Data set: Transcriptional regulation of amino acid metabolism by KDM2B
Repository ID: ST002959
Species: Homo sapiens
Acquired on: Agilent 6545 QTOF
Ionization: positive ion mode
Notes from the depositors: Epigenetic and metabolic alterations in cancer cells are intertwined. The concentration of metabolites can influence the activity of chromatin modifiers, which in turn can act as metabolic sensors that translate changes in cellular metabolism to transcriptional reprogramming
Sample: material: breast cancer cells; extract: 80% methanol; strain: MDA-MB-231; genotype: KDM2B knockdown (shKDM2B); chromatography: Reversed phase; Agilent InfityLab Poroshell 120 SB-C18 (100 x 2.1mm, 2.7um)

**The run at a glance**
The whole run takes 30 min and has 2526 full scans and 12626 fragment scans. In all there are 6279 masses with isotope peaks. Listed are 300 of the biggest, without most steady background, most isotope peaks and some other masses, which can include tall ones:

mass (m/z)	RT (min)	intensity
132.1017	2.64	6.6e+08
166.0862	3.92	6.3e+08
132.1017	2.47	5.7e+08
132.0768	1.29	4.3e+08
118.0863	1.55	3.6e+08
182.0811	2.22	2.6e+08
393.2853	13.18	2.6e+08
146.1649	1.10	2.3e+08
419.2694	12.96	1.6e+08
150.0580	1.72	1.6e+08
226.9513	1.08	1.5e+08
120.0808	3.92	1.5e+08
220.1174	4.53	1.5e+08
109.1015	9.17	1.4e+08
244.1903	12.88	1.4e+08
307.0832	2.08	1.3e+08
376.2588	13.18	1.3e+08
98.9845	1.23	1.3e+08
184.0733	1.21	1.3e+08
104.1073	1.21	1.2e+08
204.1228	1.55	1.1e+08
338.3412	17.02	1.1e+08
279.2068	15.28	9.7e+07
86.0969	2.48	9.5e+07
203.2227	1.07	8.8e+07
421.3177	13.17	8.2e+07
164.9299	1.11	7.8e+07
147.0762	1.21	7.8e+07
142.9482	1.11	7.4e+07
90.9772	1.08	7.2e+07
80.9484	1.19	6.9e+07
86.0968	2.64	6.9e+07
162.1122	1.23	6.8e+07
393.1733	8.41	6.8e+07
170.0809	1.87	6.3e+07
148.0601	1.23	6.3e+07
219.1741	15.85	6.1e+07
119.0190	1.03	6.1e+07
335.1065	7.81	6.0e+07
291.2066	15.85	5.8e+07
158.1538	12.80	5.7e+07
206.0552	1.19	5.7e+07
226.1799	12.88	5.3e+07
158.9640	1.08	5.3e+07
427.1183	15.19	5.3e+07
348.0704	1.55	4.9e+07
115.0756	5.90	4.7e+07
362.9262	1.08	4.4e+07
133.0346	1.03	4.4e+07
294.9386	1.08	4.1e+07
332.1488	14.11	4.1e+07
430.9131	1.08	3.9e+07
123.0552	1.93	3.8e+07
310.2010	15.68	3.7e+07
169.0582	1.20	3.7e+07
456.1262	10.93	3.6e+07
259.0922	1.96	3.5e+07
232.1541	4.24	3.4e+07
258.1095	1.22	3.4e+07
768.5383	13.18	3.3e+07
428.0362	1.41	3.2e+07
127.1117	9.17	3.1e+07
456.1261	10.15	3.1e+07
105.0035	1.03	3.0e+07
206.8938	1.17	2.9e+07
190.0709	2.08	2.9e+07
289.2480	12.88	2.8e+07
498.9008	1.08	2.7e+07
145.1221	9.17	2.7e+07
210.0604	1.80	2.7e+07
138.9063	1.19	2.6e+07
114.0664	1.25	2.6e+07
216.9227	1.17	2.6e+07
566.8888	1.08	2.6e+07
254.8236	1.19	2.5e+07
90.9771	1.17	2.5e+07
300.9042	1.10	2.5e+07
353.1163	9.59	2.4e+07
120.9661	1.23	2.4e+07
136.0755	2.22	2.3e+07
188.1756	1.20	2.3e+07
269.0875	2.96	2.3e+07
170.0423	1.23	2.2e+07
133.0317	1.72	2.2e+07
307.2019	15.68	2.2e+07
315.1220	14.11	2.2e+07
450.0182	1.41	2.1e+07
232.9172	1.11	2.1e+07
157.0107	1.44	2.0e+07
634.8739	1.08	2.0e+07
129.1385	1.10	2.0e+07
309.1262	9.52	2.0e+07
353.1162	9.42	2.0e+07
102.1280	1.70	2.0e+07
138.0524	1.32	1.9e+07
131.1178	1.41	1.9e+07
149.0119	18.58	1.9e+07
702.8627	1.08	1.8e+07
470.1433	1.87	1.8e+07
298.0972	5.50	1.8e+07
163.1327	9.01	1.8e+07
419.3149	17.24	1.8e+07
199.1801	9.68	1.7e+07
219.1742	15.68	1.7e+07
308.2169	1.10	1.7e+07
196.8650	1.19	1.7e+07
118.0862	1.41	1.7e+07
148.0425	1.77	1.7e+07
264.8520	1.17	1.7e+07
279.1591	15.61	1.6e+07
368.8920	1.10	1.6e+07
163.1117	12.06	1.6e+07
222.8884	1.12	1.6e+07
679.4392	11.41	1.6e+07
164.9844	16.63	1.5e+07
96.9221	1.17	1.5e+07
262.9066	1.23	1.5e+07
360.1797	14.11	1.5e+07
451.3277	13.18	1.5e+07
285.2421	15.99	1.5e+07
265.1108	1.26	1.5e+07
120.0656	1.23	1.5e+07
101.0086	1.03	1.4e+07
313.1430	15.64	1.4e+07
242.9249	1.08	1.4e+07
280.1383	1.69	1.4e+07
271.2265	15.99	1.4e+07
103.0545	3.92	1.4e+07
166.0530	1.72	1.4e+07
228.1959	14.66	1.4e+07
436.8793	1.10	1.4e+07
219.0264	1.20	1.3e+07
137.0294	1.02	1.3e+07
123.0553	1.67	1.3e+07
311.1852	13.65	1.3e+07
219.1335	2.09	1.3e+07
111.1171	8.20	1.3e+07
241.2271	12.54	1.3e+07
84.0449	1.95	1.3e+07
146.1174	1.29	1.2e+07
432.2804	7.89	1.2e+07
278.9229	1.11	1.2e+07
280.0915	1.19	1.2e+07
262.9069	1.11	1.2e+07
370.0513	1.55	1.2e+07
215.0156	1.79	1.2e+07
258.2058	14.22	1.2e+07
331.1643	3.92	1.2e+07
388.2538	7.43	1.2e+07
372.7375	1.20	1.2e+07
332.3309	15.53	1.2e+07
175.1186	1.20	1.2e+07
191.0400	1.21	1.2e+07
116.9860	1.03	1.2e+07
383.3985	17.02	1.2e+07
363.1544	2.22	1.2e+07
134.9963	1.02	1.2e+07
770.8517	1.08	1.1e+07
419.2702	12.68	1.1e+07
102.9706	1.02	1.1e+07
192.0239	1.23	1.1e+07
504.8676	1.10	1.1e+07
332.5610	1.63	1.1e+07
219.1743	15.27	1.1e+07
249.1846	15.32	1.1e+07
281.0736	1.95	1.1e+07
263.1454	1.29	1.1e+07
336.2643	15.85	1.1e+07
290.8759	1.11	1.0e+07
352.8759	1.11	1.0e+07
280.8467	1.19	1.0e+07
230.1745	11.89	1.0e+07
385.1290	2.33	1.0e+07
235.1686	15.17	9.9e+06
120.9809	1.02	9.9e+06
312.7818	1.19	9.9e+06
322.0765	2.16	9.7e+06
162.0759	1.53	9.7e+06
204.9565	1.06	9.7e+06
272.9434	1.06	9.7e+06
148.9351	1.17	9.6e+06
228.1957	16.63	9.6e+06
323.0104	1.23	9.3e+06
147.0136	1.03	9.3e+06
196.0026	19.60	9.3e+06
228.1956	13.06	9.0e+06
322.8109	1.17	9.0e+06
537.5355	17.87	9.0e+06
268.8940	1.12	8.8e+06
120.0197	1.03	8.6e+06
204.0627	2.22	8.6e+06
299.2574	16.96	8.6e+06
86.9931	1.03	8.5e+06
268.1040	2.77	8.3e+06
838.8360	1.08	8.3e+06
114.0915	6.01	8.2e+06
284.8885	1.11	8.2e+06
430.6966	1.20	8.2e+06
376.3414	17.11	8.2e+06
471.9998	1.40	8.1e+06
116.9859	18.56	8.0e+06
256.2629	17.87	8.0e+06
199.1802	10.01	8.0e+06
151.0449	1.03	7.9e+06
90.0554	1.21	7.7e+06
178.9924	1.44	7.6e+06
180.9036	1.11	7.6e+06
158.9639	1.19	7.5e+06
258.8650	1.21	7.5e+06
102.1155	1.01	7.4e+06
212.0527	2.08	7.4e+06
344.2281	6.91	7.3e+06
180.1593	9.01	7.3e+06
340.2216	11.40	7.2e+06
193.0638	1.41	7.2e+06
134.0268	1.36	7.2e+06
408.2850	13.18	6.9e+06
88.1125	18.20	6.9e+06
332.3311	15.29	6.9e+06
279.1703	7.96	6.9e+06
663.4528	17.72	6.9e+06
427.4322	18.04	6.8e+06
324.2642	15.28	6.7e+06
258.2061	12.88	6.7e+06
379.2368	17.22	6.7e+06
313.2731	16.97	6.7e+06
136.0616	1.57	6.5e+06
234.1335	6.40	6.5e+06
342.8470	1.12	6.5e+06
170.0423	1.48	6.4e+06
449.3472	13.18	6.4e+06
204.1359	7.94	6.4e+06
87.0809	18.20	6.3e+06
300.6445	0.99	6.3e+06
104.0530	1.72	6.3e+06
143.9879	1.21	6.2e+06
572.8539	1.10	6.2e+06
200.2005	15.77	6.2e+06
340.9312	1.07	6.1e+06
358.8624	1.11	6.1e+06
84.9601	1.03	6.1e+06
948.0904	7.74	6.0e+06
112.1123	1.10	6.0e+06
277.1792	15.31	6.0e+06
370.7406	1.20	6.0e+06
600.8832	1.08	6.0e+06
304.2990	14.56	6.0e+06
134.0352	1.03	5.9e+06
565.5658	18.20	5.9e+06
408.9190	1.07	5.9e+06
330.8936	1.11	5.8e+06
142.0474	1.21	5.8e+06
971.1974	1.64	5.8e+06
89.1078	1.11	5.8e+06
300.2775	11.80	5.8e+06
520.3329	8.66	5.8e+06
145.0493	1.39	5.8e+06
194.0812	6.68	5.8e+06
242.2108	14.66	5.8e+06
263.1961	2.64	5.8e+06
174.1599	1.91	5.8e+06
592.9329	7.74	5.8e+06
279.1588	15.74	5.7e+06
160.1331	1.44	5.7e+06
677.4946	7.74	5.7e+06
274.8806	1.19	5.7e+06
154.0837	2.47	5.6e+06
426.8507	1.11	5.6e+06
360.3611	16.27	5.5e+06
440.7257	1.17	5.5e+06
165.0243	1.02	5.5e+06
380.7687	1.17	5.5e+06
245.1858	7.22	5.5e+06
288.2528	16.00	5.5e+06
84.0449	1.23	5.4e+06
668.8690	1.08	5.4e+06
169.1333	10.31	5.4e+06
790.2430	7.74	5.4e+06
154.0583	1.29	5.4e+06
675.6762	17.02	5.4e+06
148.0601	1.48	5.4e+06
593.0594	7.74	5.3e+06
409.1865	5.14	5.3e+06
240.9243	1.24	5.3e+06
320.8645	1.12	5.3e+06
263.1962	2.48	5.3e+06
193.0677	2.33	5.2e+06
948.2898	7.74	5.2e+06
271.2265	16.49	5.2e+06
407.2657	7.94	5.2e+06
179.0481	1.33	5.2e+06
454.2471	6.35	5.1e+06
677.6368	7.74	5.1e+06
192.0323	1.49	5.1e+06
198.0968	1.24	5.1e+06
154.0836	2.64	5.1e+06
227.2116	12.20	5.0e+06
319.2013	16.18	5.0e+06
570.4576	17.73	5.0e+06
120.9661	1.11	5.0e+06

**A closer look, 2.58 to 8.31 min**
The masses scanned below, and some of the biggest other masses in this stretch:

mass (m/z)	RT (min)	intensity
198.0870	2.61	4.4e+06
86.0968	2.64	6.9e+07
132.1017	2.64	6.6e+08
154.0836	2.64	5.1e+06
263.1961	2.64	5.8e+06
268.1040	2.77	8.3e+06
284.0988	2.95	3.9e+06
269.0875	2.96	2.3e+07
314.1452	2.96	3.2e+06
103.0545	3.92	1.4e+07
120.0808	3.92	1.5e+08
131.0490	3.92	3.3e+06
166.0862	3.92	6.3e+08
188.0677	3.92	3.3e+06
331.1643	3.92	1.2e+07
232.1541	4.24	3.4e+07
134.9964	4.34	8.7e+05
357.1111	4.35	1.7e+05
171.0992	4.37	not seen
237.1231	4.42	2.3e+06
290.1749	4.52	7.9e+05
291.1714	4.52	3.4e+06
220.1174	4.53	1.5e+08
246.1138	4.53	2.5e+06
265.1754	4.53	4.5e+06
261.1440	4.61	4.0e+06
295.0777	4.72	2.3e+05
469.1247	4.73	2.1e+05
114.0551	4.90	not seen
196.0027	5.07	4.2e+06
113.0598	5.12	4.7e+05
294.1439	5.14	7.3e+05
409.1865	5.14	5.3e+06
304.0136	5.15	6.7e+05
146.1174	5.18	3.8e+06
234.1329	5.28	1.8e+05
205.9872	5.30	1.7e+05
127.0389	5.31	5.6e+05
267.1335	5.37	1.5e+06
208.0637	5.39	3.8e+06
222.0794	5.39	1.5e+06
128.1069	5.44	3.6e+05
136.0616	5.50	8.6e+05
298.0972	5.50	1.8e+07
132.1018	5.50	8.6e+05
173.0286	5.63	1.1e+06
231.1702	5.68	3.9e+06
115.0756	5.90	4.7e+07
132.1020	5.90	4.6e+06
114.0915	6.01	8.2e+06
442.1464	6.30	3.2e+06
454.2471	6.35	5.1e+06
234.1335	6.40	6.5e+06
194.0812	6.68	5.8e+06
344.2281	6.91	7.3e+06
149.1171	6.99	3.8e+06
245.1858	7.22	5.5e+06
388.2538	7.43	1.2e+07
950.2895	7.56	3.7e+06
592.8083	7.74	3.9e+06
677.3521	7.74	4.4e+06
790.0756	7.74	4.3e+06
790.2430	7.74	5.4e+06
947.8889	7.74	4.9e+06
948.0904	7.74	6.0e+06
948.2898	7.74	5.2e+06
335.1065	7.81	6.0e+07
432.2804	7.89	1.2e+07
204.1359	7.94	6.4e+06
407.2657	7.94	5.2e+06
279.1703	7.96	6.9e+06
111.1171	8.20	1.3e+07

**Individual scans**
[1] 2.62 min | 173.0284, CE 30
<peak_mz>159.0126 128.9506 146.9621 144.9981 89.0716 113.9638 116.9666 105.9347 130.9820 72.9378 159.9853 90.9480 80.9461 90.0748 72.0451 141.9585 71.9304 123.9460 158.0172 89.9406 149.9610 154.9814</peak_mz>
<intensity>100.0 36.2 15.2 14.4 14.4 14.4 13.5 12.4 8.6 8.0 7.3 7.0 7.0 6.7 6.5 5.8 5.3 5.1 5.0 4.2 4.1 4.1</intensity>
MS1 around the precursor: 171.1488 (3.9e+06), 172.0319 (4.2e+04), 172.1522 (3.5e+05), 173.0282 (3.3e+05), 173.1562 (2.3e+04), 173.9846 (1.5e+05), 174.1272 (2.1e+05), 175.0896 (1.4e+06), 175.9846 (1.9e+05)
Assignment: Likely inorganic or metal-containing ion.

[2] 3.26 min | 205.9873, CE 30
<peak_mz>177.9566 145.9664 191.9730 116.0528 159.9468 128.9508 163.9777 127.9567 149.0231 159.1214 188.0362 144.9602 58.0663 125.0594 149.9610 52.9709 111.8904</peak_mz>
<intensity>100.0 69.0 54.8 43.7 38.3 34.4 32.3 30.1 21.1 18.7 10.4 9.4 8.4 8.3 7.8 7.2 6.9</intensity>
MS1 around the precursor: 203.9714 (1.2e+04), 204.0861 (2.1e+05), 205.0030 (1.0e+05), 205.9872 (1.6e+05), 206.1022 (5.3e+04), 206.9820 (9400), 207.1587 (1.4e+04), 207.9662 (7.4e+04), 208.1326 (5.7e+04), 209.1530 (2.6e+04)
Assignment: Likely inorganic or metal-containing ion.

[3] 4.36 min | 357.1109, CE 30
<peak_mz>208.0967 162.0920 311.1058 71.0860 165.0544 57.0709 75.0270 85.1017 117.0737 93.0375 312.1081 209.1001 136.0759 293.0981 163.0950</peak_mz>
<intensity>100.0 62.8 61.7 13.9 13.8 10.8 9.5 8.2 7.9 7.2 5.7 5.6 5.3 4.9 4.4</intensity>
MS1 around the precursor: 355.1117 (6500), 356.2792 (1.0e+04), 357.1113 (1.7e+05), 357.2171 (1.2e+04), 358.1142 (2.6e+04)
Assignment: Tentative composition C15H21N2O6S+.
Peak formulas, by exact mass:
  208.0967 C11H14NO3+ loss of C4H7NO3S
  165.0544 C9H9O3+ loss of C6H12N2O3S
  162.0920 C10H12NO+ loss of C5H9NO5S
  136.0759 C8H10NO+
  117.0737 C6H13S+
  93.0375 C3H9OS+
  85.1017 C6H13+
  75.0270 C3H7S+
  71.0860 C5H11+
  57.0709 C4H9+

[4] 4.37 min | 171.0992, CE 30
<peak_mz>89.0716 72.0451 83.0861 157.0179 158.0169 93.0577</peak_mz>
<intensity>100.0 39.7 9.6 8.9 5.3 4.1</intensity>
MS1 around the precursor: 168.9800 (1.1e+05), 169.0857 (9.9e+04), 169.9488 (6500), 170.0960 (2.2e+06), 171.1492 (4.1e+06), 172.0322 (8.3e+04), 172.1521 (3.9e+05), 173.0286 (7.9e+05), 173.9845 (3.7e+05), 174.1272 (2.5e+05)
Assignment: Ion formula C12H12N+; adduct and structure open. The selected precursor is its M+1 isotope peak.

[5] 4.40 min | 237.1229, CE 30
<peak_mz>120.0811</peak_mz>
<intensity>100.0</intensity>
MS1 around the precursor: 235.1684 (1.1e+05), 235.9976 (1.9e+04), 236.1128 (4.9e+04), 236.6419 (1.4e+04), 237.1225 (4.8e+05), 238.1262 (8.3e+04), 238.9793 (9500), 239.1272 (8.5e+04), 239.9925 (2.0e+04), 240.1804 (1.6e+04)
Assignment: C12H17N2O3+; most likely C12H16N2O3 as [M+H]+. No structure assigned.
Peak formulas, by exact mass:
  120.0811 C8H10N+ loss of C4H7NO3

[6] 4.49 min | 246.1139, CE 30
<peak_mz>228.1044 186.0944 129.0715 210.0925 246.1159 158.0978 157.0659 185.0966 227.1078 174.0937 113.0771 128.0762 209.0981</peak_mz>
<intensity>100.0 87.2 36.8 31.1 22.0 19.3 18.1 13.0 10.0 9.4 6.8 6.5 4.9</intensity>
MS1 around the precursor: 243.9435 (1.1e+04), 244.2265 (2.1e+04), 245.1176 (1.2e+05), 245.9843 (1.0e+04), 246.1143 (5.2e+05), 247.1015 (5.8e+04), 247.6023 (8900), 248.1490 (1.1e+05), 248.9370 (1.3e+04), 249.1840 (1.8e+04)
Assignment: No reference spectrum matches. No confident formula. Mass differences fit H2O to 228.1044, C2H4O2 to 186.0944.

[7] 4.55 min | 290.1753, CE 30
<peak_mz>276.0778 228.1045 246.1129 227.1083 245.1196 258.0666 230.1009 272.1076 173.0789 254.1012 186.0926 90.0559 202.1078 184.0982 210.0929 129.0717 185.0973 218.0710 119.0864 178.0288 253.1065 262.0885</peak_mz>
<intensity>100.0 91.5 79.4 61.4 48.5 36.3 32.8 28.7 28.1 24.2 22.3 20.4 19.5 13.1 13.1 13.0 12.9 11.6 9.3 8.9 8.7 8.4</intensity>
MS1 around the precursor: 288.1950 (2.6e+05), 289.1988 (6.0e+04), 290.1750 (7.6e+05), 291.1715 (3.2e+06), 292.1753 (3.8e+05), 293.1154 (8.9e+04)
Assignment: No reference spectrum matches. No confident formula. Mass differences fit C2H7N to 245.1196. By mass alone: 119.0864 C9H11+, 90.0559 C3H8NO2+.

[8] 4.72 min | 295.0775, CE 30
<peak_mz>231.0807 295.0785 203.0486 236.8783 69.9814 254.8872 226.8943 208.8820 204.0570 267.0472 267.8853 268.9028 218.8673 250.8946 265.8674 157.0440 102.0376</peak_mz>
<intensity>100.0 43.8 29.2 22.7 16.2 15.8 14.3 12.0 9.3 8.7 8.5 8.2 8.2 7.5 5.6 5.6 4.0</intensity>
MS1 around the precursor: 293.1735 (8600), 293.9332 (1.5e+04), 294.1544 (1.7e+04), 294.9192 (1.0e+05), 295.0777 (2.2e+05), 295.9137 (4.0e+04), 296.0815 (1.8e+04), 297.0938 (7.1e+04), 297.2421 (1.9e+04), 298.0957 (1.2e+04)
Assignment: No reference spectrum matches. Candidate ion formulas, none certain: C10H19N2O4S2+, score 0.12.

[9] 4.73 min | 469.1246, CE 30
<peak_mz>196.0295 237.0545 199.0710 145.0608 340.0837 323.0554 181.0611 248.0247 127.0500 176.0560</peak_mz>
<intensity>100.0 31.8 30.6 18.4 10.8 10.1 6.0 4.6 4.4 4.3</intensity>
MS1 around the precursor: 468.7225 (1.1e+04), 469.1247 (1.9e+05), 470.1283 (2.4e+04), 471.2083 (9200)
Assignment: C16H21N8O7S+; most likely C16H20N8O7S as [M+H]+. No structure assigned.
Peak formulas, by exact mass:
  340.0837 C11H14N7O4S+ loss of C5H7NO3
  323.0554 C8H13N5O7S+•
  248.0247 C9H6N5O2S+
  237.0545 C7H13N2O5S+
  199.0710 C6H9N5O3+•
  196.0295 C6H6N5OS+
  181.0611 C8H9N2O3+
  176.0560 C6H10NO5+
  145.0608 C5H9N2O3+
  127.0500 C5H7N2O2+
Candidates for C16H20N8O7S [M+H]+, with the chance of each:
  NC(CCC(=O)NC(CSc1nc2nccnc2c(=O)n1N)C(=O)NCC(=O)O)C(=O)O (in silico), p=15%
  Nc1nc2nc(SCC(NC(=O)CCC(N)C(=O)O)C(=O)NCC(=O)O)cnc2c(=O)[nH]1 (in silico), p=4%
  Nc1nc2ncc(SCC(NC(=O)CCC(N)C(=O)O)C(=O)NCC(=O)O)nc2c(=O)[nH]1 (in silico), p=3%
  none of these, p=78%

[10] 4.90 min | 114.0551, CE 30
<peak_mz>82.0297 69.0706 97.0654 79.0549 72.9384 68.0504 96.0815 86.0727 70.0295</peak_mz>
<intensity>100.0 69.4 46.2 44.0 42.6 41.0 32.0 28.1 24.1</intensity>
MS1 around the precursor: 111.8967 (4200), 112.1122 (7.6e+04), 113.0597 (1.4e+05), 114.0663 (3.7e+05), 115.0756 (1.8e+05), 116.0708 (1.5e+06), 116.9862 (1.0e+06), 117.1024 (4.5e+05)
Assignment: Tentative composition C5H8NO2+.

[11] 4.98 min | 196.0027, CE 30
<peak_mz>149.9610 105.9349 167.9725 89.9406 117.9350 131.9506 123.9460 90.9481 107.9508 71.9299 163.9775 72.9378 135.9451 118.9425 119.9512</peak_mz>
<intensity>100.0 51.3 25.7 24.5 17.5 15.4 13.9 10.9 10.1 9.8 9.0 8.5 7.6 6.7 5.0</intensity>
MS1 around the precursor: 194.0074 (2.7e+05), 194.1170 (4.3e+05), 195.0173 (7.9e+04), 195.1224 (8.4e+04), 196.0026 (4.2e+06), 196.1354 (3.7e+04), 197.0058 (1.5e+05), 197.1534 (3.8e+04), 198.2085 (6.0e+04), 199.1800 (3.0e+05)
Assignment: Likely inorganic or metal-containing ion.

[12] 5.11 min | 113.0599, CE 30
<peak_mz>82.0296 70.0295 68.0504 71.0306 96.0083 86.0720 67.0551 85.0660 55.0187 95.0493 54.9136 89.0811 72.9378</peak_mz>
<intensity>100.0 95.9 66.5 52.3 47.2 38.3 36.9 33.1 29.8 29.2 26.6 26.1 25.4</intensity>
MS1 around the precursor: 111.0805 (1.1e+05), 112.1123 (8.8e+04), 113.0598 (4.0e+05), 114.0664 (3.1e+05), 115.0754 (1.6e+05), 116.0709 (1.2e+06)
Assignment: C6H9O2+; most likely C6H8O2 as [M+H]+. No structure assigned. Some main peaks are unassigned, so the spectrum may be mixed.

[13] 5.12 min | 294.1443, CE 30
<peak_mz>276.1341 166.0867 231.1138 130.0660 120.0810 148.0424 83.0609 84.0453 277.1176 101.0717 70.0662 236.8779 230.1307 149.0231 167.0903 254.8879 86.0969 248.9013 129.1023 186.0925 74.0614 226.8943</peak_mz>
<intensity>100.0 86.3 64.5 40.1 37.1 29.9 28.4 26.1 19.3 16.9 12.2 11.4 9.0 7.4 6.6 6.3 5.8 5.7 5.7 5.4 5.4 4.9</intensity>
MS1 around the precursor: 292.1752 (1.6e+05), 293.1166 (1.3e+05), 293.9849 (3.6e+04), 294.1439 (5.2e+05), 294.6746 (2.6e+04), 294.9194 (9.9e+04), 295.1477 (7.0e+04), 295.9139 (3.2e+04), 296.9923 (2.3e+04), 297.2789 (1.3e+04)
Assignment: C14H20N3O4+; most likely C14H19N3O4 as [M+H]+. No structure assigned. Class: Carboxylic acids and derivatives.
Peak formulas, by exact mass:
  231.1138 C13H15N2O2+ loss of CH5NO2
  186.0925 C12H12NO+ loss of C2H8N2O3
  166.0867 C9H12NO2+ loss of C5H8N2O2
  149.0231 C8H5O3+ loss of C6H15N3O
  130.0660 C9H8N+ loss of C5H12N2O4
  129.1023 C6H13N2O+ loss of C8H7NO3
  120.0810 C8H10N+ loss of C6H10N2O4
  101.0717 C4H9N2O+ loss of C10H11NO3
  86.0969 C5H12N+
  84.0453 C4H6NO+
  83.0609 C4H7N2+
  70.0662 C4H8N+
Candidates for C14H19N3O4 [M+H]+, with the chance of each:
  Gln-Phe, NC(=O)CCC(N)C(=O)NC(Cc1ccccc1)C(=O)O, p=49%
  none of these, p=51%

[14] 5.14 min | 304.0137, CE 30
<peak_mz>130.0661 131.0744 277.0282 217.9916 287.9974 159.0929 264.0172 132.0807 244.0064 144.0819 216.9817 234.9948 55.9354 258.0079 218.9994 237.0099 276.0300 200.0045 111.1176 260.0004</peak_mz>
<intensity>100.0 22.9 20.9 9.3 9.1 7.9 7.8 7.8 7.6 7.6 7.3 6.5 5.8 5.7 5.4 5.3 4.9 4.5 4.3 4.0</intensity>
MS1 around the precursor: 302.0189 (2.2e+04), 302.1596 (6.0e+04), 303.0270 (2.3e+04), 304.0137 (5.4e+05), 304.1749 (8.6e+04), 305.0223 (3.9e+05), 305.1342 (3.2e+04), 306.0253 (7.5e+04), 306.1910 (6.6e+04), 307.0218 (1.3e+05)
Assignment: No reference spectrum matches. No confident formula.

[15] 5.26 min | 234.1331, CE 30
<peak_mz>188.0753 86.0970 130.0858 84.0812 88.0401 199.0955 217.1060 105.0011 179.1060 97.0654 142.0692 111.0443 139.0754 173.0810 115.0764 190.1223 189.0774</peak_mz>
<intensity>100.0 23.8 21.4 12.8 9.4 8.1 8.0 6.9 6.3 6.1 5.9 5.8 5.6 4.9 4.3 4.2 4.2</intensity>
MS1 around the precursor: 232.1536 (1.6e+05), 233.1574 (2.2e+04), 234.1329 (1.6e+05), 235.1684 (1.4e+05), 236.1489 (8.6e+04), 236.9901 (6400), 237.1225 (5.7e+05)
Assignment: Ion formula C10H20NO5+; adduct and structure open. Some main peaks are unassigned, so the spectrum may be mixed.

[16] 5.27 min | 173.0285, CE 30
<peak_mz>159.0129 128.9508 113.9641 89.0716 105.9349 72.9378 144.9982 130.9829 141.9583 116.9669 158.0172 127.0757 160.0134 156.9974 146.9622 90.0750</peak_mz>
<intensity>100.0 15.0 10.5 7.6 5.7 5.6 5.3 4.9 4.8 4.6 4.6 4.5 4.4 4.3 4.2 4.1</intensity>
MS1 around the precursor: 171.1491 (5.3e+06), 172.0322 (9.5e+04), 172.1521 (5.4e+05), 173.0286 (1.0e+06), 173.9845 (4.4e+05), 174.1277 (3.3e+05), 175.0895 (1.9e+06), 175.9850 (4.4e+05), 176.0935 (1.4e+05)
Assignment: Likely inorganic or metal-containing ion.

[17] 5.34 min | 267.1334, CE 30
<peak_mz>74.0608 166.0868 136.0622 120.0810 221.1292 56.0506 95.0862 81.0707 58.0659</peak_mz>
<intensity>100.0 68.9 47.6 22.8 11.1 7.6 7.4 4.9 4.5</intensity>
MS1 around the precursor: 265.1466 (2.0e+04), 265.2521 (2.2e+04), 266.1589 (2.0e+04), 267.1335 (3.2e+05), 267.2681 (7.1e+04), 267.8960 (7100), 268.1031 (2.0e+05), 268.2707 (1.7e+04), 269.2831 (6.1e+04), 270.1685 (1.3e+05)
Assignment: [M+H]+ of C13H18N2O4; probably H-Thr-Phe-OH, CC(O)C(N)C(=O)NC(Cc1ccccc1)C(=O)O or a near isomer.
Peak formulas, by exact mass:
  221.1292 C12H17N2O2+ loss of CH2O2
  166.0868 C9H12NO2+ loss of C4H7NO2
  120.0810 C8H10N+ loss of C5H9NO4
  95.0862 C7H11+ loss of C6H8N2O4
  81.0707 C6H9+ loss of C7H10N2O4
  74.0608 C3H8NO+ loss of C10H11NO3
  58.0659 C3H8N+
  56.0506 C3H6N+

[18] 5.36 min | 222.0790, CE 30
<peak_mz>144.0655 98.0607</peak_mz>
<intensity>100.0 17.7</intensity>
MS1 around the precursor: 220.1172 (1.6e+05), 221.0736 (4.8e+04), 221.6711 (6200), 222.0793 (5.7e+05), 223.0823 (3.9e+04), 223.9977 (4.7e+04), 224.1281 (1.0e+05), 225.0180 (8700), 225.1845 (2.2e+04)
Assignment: C8H16NO4S+; most likely C8H15NO4S as [M+H]+. No structure assigned.
Peak formulas, by exact mass:
  144.0655 C6H10NO3+ loss of C2H6OS
  98.0607 C5H8NO+ loss of C3H8O3S
Candidates for C8H15NO4S [M+H]+, with the chance of each:
  2-acetamido-4-(2-hydroxyethylsulfanyl)butanoic acid, CC(=O)NC(CCSCCO)C(=O)O, p=28%
  2-acetamido-4-ethylsulfinylbutanoic acid, CCS(=O)CCC(NC(C)=O)C(=O)O, p=14%
  none of these, p=58%

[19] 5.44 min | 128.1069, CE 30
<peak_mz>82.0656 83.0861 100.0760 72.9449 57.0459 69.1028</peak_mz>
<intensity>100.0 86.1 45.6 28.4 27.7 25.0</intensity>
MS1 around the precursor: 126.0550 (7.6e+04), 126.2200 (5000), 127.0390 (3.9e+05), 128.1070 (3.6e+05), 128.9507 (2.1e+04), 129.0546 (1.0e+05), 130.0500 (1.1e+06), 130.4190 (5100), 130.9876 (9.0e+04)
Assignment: C7H14NO+; most likely C7H13NO as [M+H]+. No structure assigned.
Peak formulas, by exact mass:
  100.0760 C5H10NO+ loss of C2H4
  83.0861 C6H11+ loss of CH3NO
  82.0656 C5H8N+ loss of C2H6O
Candidates for C7H13NO [M+H]+, with the chance of each:
  N-Cyclohexylformamide, O=CNC1CCCCC1, p=24%
  Cyclohexanecarboxamide, NC(=O)C1CCCCC1, p=4%
  none of these, p=72%

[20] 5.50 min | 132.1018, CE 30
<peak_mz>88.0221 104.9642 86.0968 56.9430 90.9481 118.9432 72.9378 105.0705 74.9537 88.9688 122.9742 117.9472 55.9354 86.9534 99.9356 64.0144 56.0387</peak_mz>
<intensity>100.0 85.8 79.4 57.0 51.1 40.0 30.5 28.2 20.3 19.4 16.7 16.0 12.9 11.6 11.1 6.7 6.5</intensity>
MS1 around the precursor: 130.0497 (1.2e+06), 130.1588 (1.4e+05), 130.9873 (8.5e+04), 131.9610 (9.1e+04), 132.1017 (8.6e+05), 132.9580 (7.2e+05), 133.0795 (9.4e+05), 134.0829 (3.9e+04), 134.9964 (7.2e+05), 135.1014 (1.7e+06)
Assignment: Ion formula C6H14NO2+; adduct and structure open. Some main peaks are unassigned, so the spectrum may be mixed.

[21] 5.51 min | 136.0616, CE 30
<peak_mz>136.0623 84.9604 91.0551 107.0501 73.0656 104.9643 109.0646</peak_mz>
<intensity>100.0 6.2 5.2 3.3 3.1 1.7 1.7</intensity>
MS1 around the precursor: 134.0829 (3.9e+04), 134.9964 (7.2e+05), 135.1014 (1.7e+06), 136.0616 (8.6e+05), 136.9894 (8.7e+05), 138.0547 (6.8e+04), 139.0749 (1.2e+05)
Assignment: Tentative composition C5H6N5+. A better scan would help confirm this.

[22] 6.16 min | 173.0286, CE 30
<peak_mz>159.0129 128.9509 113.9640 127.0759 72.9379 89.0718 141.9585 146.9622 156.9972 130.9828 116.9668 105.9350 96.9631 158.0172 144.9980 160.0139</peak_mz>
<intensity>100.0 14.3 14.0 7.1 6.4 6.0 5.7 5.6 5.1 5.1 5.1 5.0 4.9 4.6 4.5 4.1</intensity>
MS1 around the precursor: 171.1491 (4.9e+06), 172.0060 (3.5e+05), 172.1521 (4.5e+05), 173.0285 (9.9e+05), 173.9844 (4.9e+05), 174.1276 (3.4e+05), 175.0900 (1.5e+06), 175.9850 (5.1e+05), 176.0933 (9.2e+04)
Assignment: Likely inorganic or metal-containing ion.

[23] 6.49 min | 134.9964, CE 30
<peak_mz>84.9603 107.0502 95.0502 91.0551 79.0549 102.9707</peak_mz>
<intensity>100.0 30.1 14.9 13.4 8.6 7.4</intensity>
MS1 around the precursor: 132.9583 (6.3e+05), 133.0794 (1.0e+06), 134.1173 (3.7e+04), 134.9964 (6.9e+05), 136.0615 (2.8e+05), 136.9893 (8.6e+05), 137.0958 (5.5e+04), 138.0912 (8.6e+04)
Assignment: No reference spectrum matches. No confident formula.

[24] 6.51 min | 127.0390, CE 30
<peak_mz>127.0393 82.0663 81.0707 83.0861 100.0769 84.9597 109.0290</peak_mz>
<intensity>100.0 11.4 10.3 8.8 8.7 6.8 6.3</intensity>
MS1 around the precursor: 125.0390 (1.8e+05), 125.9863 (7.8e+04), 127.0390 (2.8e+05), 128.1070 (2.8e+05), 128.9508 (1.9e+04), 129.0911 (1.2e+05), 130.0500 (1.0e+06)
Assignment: Tentative composition C6H7O3+. A better scan would help confirm this.

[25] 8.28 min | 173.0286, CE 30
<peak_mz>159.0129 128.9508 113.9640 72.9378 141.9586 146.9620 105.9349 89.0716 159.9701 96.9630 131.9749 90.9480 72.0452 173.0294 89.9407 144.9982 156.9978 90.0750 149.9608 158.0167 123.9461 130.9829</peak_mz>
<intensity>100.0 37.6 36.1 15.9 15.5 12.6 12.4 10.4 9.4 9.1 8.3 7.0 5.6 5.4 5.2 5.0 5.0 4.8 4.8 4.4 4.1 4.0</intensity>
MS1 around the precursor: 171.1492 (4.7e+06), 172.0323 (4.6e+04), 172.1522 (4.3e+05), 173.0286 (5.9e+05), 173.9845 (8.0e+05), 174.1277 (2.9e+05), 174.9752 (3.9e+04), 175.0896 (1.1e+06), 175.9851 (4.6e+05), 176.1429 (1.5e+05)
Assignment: Likely inorganic or metal-containing ion.

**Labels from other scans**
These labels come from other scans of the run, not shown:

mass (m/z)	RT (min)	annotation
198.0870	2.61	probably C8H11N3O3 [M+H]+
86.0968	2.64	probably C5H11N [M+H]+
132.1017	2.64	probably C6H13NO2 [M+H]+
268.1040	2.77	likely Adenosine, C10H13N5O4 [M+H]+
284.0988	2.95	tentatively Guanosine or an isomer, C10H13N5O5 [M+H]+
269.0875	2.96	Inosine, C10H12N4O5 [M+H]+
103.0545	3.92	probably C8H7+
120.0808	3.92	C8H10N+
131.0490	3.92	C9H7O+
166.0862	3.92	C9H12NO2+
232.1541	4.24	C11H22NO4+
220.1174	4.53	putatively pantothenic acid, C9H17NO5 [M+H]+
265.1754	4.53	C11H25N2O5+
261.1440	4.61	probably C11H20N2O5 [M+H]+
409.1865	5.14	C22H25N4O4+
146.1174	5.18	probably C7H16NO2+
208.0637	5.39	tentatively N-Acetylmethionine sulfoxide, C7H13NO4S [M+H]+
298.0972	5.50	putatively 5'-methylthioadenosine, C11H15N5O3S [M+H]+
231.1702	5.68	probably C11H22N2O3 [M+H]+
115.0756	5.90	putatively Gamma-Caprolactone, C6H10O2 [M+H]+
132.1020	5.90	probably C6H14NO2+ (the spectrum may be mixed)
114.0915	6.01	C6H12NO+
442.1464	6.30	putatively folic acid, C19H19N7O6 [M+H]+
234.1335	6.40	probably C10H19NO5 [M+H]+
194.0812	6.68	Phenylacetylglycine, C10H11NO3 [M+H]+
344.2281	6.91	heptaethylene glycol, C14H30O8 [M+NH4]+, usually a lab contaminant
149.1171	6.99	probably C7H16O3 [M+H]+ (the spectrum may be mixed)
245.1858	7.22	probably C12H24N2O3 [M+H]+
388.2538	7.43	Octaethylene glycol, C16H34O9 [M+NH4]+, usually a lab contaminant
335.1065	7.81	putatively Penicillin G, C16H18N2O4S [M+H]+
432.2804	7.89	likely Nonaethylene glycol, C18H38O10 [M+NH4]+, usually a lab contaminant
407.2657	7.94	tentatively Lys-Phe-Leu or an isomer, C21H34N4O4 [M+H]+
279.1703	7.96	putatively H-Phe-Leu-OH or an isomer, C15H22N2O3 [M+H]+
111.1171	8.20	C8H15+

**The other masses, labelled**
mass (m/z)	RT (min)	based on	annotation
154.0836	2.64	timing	probably [M+Na]+ of the molecule that gives 132.1017 (C6H13NO2)
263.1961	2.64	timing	probably [2M+H]+ of the molecule that gives 132.1017 (C6H13NO2)
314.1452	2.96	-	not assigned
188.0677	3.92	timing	probably [M+Na]+ of the molecule that gives 166.0862 (C9H11NO2)
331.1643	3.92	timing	probably [2M+H]+ of the molecule that gives 166.0862 (C9H11NO2)
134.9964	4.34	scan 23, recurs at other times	not assigned (perhaps background, or a peak's tail)
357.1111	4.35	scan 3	tentatively C15H21N2O6S+
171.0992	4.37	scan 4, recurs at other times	perhaps an isotope peak of C12H12N+ (not in the survey scan, so doubtful) (perhaps background, or a peak's tail)
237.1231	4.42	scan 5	probably C12H16N2O3 [M+H]+
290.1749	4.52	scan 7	not assigned
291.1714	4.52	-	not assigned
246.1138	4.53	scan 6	not assigned
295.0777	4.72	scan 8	not assigned
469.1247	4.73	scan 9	probably C16H20N8O7S [M+H]+
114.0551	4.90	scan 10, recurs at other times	tentatively C5H8NO2+ (not in the survey scan, so doubtful) (perhaps background, or a peak's tail)
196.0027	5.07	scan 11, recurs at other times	probably an inorganic or metal-containing ion (perhaps background, or a peak's tail)
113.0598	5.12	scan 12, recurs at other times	probably C6H8O2 [M+H]+ (the spectrum may be mixed) (perhaps background, or a peak's tail)
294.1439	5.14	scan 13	probably C14H19N3O4 [M+H]+
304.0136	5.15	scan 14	not assigned
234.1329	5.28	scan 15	probably C10H20NO5+ (the spectrum may be mixed)
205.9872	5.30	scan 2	probably an inorganic or metal-containing ion
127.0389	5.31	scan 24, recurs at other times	tentatively C6H7O3+ (perhaps background, or a peak's tail)
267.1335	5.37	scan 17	likely H-Thr-Phe-OH or an isomer, C13H18N2O4 [M+H]+
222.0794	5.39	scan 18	probably C8H15NO4S [M+H]+
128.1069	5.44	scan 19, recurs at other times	probably C7H13NO [M+H]+ (perhaps background, or a peak's tail)
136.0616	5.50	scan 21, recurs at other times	tentatively C5H6N5+ (perhaps background, or a peak's tail)
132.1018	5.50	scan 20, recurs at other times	probably C6H14NO2+ (the spectrum may be mixed) (perhaps background, or a peak's tail)
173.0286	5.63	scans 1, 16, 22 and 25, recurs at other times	probably an inorganic or metal-containing ion (perhaps background, or a peak's tail)
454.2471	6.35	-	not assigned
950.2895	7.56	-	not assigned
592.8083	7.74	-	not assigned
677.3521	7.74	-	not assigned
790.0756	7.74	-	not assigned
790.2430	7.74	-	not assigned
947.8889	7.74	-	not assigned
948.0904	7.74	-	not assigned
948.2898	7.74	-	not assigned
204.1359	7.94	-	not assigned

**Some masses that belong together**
- At 2.64 min, 3 masses probably come from one molecule, C6H13NO2: 132.1017 [M+H]+, 154.0836 [M+Na]+ and 263.1961 [2M+H]+.
- At 3.92 min, 3 masses probably come from one molecule, C9H11NO2: 166.0862 [M+H]+, 188.0677 [M+Na]+ and 331.1643 [2M+H]+.